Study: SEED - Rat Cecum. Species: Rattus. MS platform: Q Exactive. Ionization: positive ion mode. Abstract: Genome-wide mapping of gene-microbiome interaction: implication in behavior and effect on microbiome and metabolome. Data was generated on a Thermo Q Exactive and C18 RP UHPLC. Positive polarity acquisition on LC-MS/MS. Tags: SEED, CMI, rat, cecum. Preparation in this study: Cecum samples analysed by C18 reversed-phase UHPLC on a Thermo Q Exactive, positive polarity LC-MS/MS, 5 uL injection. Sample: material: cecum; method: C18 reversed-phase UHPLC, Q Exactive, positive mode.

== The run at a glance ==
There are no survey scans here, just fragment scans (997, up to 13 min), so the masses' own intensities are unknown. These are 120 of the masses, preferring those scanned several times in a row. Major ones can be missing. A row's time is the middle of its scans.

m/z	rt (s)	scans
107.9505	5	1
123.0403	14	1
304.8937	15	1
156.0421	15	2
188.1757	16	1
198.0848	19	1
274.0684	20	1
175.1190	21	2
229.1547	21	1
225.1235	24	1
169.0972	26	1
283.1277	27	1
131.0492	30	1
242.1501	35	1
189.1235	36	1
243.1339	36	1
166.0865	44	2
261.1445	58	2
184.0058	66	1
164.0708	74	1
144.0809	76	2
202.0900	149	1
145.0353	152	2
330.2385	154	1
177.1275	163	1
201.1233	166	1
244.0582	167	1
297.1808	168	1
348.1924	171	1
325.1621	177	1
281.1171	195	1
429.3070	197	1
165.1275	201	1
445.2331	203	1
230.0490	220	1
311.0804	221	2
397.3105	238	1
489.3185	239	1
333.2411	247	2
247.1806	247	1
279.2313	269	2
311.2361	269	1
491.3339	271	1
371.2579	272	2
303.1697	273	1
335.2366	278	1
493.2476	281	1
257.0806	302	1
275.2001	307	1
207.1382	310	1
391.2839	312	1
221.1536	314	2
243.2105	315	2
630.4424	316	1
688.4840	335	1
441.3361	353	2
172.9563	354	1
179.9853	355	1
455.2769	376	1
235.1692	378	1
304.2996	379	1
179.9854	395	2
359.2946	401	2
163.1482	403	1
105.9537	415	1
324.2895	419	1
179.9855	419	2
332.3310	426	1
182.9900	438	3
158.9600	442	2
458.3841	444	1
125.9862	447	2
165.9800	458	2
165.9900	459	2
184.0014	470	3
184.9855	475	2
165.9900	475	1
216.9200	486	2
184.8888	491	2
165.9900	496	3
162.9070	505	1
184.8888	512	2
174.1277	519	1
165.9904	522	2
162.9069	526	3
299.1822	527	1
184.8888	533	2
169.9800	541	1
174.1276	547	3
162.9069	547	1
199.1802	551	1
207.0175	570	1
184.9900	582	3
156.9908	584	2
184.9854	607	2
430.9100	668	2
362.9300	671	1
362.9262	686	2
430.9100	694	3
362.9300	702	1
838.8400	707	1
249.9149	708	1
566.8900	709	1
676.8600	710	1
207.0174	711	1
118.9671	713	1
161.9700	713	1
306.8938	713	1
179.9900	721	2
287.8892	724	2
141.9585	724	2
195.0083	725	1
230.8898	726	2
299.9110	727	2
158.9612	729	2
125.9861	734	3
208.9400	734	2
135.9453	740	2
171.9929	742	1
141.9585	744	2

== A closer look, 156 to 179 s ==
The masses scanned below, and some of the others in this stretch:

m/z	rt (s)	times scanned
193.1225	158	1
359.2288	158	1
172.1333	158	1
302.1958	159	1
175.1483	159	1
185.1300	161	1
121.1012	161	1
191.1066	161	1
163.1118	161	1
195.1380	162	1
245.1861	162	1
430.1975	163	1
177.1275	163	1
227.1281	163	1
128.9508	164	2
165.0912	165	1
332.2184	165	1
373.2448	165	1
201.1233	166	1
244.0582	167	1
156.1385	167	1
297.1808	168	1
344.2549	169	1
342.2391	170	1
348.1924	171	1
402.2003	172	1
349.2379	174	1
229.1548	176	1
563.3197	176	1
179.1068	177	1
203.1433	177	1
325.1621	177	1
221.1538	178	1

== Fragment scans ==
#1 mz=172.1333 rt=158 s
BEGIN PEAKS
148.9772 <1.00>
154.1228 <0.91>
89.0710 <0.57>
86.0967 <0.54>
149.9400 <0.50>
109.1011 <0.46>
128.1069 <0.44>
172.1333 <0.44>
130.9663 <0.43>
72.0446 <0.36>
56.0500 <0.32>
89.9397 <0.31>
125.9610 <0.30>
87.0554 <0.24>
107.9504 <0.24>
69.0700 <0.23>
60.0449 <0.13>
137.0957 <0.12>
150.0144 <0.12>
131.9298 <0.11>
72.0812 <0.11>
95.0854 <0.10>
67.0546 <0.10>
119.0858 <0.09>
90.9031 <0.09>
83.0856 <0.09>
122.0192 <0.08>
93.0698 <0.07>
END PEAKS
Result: Tentative composition C9H18NO2+. Confidence 0.89.
Assigned peaks: m/z 56.0500 C3H6N+ | m/z 60.0449 C2H6NO+ | m/z 67.0546 C5H7+ | m/z 69.0700 C5H9+ | m/z 72.0446 C3H6NO+ | m/z 72.0812 C4H10N+ | m/z 83.0856 C6H11+ (loss of C3H7NO2) | m/z 86.0967 C5H12N+ (loss of C4H6O2) | m/z 93.0698 C7H9+ | m/z 95.0854 C7H11+ (loss of C2H7NO2) | m/z 109.1011 C8H13+ (loss of CH5NO2) | m/z 119.0858 C9H11+ (loss of 2 H2O + NH3) | m/z 128.1069 C7H14NO+ (loss of C2H4O) | m/z 137.0957 C9H13O+ (loss of H2O + NH3) | m/z 154.1228 C9H16NO+ (loss of H2O) | m/z 172.1333 C9H18NO2+ precursor

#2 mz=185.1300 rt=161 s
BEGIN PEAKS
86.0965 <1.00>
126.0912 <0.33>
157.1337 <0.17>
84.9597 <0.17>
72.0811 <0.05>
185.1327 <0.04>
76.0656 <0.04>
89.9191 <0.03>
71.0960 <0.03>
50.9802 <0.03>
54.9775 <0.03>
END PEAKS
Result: Fragments with one fitting formula: 157.1337 C8H17N2O+, 126.0912 C7H12NO+, 86.0965 C5H12N+. Possible markers: 86.0965 (leucine or isoleucine immonium).

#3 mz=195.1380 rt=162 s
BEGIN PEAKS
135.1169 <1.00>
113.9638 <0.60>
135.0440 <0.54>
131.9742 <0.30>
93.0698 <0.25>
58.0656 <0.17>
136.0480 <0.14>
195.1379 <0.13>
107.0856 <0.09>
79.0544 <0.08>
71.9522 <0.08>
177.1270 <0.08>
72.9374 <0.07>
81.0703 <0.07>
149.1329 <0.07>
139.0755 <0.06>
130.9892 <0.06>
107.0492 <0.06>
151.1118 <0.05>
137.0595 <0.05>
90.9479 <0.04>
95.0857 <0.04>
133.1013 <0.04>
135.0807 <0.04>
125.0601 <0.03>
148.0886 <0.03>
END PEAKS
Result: Likely formula C12H18O2 ([M+H]+, ion C12H19O2+).

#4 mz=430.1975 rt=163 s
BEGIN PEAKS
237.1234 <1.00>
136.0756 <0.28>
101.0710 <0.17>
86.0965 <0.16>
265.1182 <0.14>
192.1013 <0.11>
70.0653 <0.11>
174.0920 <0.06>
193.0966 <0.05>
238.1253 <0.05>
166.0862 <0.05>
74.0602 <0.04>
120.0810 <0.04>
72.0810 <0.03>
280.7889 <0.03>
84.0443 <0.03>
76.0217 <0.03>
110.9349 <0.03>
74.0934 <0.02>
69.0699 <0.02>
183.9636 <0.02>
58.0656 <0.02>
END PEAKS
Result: [M+H]+ of C22H27N3O6; probably Thr-Tyr-Phe, CC(O)C(N)C(=O)NC(Cc1ccc(O)cc1)C(=O)NC(Cc1ccccc1)C(=O)O or a near isomer. Confidence 0.74.
Assigned peaks: m/z 70.0653 C4H8N+ | m/z 74.0602 C3H8NO+ | m/z 86.0965 C5H12N+ | m/z 101.0710 C4H9N2O+ | m/z 136.0756 C8H10NO+ | m/z 166.0862 C9H12NO2+ | m/z 174.0920 C11H12NO+ | m/z 192.1013 C11H14NO2+ | m/z 193.0966 C10H13N2O2+ | m/z 237.1234 C12H17N2O3+ | m/z 265.1182 C13H17N2O4+

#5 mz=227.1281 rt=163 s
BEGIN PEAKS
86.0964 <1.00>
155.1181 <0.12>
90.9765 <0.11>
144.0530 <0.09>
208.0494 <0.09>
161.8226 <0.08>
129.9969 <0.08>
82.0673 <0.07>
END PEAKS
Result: Fragments with one fitting formula: 155.1181 C8H15N2O+, 86.0964 C5H12N+. Possible markers: 86.0964 (leucine or isoleucine immonium).

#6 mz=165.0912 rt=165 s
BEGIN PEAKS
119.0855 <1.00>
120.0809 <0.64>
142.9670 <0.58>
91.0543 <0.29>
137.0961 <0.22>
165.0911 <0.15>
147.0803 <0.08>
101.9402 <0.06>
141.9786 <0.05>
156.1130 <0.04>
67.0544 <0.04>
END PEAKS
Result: Neutral losses: CO to 137.0961, CH2O2 to 119.0855. Fragments with one fitting formula: 137.0961 C9H13O+, 120.0809 C8H10N+, 119.0855 C9H11+, 91.0543 C7H7+. Possible markers: 120.0809 (phenylalanine immonium), 91.0543 (benzyl or tropylium).

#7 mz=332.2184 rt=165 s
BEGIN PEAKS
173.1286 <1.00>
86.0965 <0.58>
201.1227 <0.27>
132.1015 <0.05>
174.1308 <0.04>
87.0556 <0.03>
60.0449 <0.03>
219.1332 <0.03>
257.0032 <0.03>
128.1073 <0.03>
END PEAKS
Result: Likely formula C15H29N3O5 ([M+H]+, ion C15H30N3O5+). Confidence 0.99. Class: Carboxylic acids and derivatives.
Assigned peaks: m/z 86.0965 C5H12N+ | m/z 132.1015 C6H14NO2+ | m/z 173.1286 C8H17N2O2+ | m/z 201.1227 C9H17N2O3+
Chance of each structure for C15H29N3O5 [M+H]+: Ser-Ile-Ile, CCC(C)C(NC(=O)C(NC(=O)C(N)CO)C(C)CC)C(=O)O (16%) | Ser-Ile-Leu, CCC(C)C(NC(=O)C(N)CO)C(=O)NC(CC(C)C)C(=O)O (10%) | Ser-Leu-Leu, CC(C)CC(NC(=O)C(CC(C)C)NC(=O)C(N)CO)C(=O)O (4%) | Ser-Leu-Ile, CCC(C)C(NC(=O)C(CC(C)C)NC(=O)C(N)CO)C(=O)O (4%) | other (66%)

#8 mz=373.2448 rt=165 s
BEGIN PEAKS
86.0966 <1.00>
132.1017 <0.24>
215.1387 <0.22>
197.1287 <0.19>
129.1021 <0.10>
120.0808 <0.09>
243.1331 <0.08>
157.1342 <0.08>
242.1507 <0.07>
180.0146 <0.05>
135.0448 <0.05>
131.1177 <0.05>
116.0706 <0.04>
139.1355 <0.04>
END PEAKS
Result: Tentatively Gln-Leu-Ile, CCC(C)C(NC(=O)C(CC(C)C)NC(=O)C(N)CCC(N)=O)C(=O)O or a related isomer (C17H32N4O5, [M+H]+). Confidence 0.51.
Assigned peaks: m/z 86.0966 C5H12N+ | m/z 116.0706 C5H10NO2+ | m/z 120.0808 C8H10N+ | m/z 129.1021 C6H13N2O+ | m/z 131.1177 C6H15N2O+ | m/z 132.1017 C6H14NO2+ | m/z 135.0448 C8H7O2+ | m/z 157.1342 C8H17N2O+ | m/z 197.1287 C10H17N2O2+ | m/z 215.1387 C10H19N2O3+ | m/z 242.1507 C11H20N3O3+ | m/z 243.1331 C11H19N2O4+

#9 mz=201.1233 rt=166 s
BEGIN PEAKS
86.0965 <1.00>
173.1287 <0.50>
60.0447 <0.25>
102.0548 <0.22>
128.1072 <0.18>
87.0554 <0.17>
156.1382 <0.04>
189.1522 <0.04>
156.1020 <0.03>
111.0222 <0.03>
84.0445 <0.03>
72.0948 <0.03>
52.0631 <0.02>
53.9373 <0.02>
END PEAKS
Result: Likely formula C9H16N2O3 ([M+H]+, ion C9H17N2O3+). Confidence 0.86. Class: Carboxylic acids and derivatives.
Assigned peaks: m/z 60.0447 C2H6NO+ | m/z 86.0965 C5H12N+ | m/z 87.0554 C3H7N2O+ | m/z 102.0548 C4H8NO2+ (loss of C5H9NO) | m/z 128.1072 C7H14NO+ (loss of C2H3NO2) | m/z 173.1287 C8H17N2O2+ (loss of CO)
Chance of each structure for C9H16N2O3 [M+H]+: Cyclo-(Ile-Ser), CCC(C)C1NC(=O)C(CO)NC1=O (21%) | CC(C)CC1N=C(O)C(CO)N=C1O (19%) | other (60%)

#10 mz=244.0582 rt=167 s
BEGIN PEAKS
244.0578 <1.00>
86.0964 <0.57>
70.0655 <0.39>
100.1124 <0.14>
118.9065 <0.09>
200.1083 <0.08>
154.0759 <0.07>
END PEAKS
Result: Composition C11H11NNaO4+; not identified further. Another ion of the same compound would help confirm this.

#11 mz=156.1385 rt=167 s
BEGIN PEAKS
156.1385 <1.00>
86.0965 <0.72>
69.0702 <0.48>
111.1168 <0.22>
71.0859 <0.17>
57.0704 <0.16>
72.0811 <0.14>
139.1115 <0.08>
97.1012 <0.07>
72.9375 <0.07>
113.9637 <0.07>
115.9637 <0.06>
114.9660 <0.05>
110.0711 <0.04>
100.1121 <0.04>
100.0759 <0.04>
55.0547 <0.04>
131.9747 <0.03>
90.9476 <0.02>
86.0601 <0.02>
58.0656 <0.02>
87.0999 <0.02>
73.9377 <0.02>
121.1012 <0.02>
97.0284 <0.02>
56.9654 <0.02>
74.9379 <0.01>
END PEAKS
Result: A weak lead: FA 9:1 amide, C9H17NO, [M+H]+. Confidence 0.56.
Assigned peaks: m/z 55.0547 C4H7+ | m/z 57.0704 C4H9+ (loss of C5H9NO) | m/z 69.0702 C5H9+ (loss of C4H9NO) | m/z 71.0859 C5H11+ (loss of C4H7NO) | m/z 72.0811 C4H10N+ (loss of C5H8O) | m/z 86.0965 C5H12N+ (loss of C4H6O) | m/z 97.1012 C7H13+ (loss of C2H5NO) | m/z 100.0759 C5H10NO+ (loss of C4H8) | m/z 100.1121 C6H14N+ (loss of C3H4O) | m/z 111.1168 C8H15+ (loss of CH3NO) | m/z 139.1115 C9H15O+ (loss of NH3) | m/z 156.1385 C9H18NO+ precursor

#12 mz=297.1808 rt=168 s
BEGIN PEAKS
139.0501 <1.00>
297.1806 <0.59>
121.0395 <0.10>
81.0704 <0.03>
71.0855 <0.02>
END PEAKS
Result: Likely formula C15H24N2O4 ([M+H]+, ion C15H25N2O4+). A better scan would help confirm this. Confidence 0.78.
Assigned peaks: m/z 121.0395 C6H5N2O+ | m/z 139.0501 C6H7N2O2+ | m/z 297.1806 C15H25N2O4+ precursor
Chance of each structure for C15H24N2O4 [M+H]+: CCOC(=O)c1cnn(C)c1COC1CCCC(OC)C1 (10%) | other (90%)

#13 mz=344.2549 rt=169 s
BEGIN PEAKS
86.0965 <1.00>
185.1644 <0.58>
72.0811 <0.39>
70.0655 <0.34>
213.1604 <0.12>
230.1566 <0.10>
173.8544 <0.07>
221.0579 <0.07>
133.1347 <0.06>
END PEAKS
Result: Likely formula C17H33N3O4 ([M+H]+, ion C17H34N3O4+). Confidence 0.96. Class: Polypeptides.
Assigned peaks: m/z 70.0655 C4H8N+ | m/z 72.0811 C4H10N+ | m/z 86.0965 C5H12N+ | m/z 185.1644 C10H21N2O+ | m/z 213.1604 C11H21N2O2+
Chance of each structure for C17H33N3O4 [M+H]+: Val-Ile-Ile, CCC(C)C(NC(=O)C(NC(=O)C(N)C(C)C)C(C)CC)C(=O)O (6%) | Val-Ile-Leu, CCC(C)C(NC(=O)C(N)C(C)C)C(=O)NC(CC(C)C)C(=O)O (4%) | Val-Leu-Ile, CCC(C)C(NC(=O)C(CC(C)C)NC(=O)C(N)C(C)C)C(=O)O (3%) | other (87%)

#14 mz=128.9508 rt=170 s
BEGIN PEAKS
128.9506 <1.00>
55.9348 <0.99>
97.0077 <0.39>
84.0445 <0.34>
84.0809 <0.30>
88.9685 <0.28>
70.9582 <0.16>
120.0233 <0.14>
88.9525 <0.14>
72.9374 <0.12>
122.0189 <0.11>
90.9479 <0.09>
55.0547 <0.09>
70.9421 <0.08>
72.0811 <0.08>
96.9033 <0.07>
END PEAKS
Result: Reads as inorganic or metal-containing ion. Confidence 0.80.

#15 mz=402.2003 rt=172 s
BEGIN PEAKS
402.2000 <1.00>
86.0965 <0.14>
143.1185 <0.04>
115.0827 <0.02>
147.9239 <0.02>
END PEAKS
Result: Tentatively Thr-Ile-Phe, CCC(C)C(NC(=O)C(N)C(C)O)C(=O)NC(Cc1ccccc1)C(=O)O or a related isomer (C19H29N3O5, [M+Na]+). Another ion of the same compound would help confirm this. Confidence 0.50.
Assigned peaks: m/z 86.0965 C5H12N+ | m/z 143.1185 C7H15N2O+ | m/z 402.2000 C19H29N3NaO5+ precursor

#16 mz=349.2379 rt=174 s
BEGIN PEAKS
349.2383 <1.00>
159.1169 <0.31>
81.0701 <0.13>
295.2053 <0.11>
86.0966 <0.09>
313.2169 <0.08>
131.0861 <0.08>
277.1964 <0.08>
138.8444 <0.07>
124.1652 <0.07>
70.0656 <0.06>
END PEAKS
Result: Neutral losses: 2 H2O to 313.2169, 3 H2O to 295.2053. Fragments with one fitting formula: 159.1169 C12H15+, 131.0861 C10H11+, 86.0966 C5H12N+, 81.0701 C6H9+, 70.0656 C4H8N+. Possible markers: 86.0966 (leucine or isoleucine immonium), 70.0656 (proline immonium).

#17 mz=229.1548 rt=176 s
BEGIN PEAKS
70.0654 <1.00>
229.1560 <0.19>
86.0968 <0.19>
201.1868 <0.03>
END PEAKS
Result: Likely formula C11H20N2O3 ([M+H]+, ion C11H21N2O3+). Confidence 0.83. Class: Carboxylic acids and derivatives.
Assigned peaks: m/z 70.0654 C4H8N+ | m/z 86.0968 C5H12N+ | m/z 229.1560 C11H21N2O3+ precursor
Chance of each structure for C11H20N2O3 [M+H]+: Pro-ile, CCC(C)C(NC(=O)C1CCCN1)C(=O)O (22%) | Leucylproline, CC(C)CC(N)C(=O)N1CCCC1C(=O)O (3%) | other (75%)

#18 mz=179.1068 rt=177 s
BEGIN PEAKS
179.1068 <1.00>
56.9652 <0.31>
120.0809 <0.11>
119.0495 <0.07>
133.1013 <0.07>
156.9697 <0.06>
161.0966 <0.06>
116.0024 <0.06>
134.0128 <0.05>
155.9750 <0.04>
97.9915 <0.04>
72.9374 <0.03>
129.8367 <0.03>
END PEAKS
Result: Neutral losses: H2O to 161.0966, CH2O2 to 133.1013. Fragments with one fitting formula: 133.1013 C10H13+, 120.0809 C8H10N+. Possible markers: 120.0809 (phenylalanine immonium).

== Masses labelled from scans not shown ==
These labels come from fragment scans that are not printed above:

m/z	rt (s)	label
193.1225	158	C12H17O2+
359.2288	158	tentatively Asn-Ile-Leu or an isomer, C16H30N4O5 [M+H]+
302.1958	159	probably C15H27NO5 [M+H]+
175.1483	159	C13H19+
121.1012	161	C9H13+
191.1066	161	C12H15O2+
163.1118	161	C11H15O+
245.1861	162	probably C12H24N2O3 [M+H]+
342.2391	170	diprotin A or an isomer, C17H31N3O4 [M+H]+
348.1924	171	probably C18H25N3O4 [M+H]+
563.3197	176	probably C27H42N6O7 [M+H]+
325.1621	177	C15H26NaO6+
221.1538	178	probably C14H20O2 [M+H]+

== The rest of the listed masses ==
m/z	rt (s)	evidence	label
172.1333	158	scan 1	tentatively C9H18NO2+
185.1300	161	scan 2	unknown
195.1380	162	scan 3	probably C12H18O2 [M+H]+
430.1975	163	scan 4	likely Thr-Tyr-Phe or an isomer, C22H27N3O6 [M+H]+
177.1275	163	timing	probably [M+H-H2O]+ of the molecule that gives 195.1380 (C12H18O2)
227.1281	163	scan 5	unknown
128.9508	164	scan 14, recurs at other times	probably an inorganic or metal-containing ion (perhaps background, or a peak's tail)
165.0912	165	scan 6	unknown
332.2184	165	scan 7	probably C15H29N3O5 [M+H]+
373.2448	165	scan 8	tentatively Gln-Leu-Ile or an isomer, C17H32N4O5 [M+H]+
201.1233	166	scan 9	probably C9H16N2O3 [M+H]+
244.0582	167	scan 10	probably C11H11NNaO4+
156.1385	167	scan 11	tentatively FA 9:1 amide, C9H17NO [M+H]+
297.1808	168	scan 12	probably C15H24N2O4 [M+H]+
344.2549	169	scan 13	probably C17H33N3O4 [M+H]+
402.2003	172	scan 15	tentatively Thr-Ile-Phe or an isomer, C19H29N3O5 [M+Na]+
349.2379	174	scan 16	unknown
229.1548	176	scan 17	probably C11H20N2O3 [M+H]+
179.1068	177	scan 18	unknown
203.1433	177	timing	probably [M+H-H2O]+ of the molecule that gives 221.1538 (C14H20O2)

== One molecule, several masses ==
- At 162 s, 2 masses probably come from one molecule, C12H18O2: 195.1380 [M+H]+ and 177.1275 [M+H-H2O]+.
- At 178 s, 2 masses probably come from one molecule, C14H20O2: 221.1538 [M+H]+ and 203.1433 [M+H-H2O]+.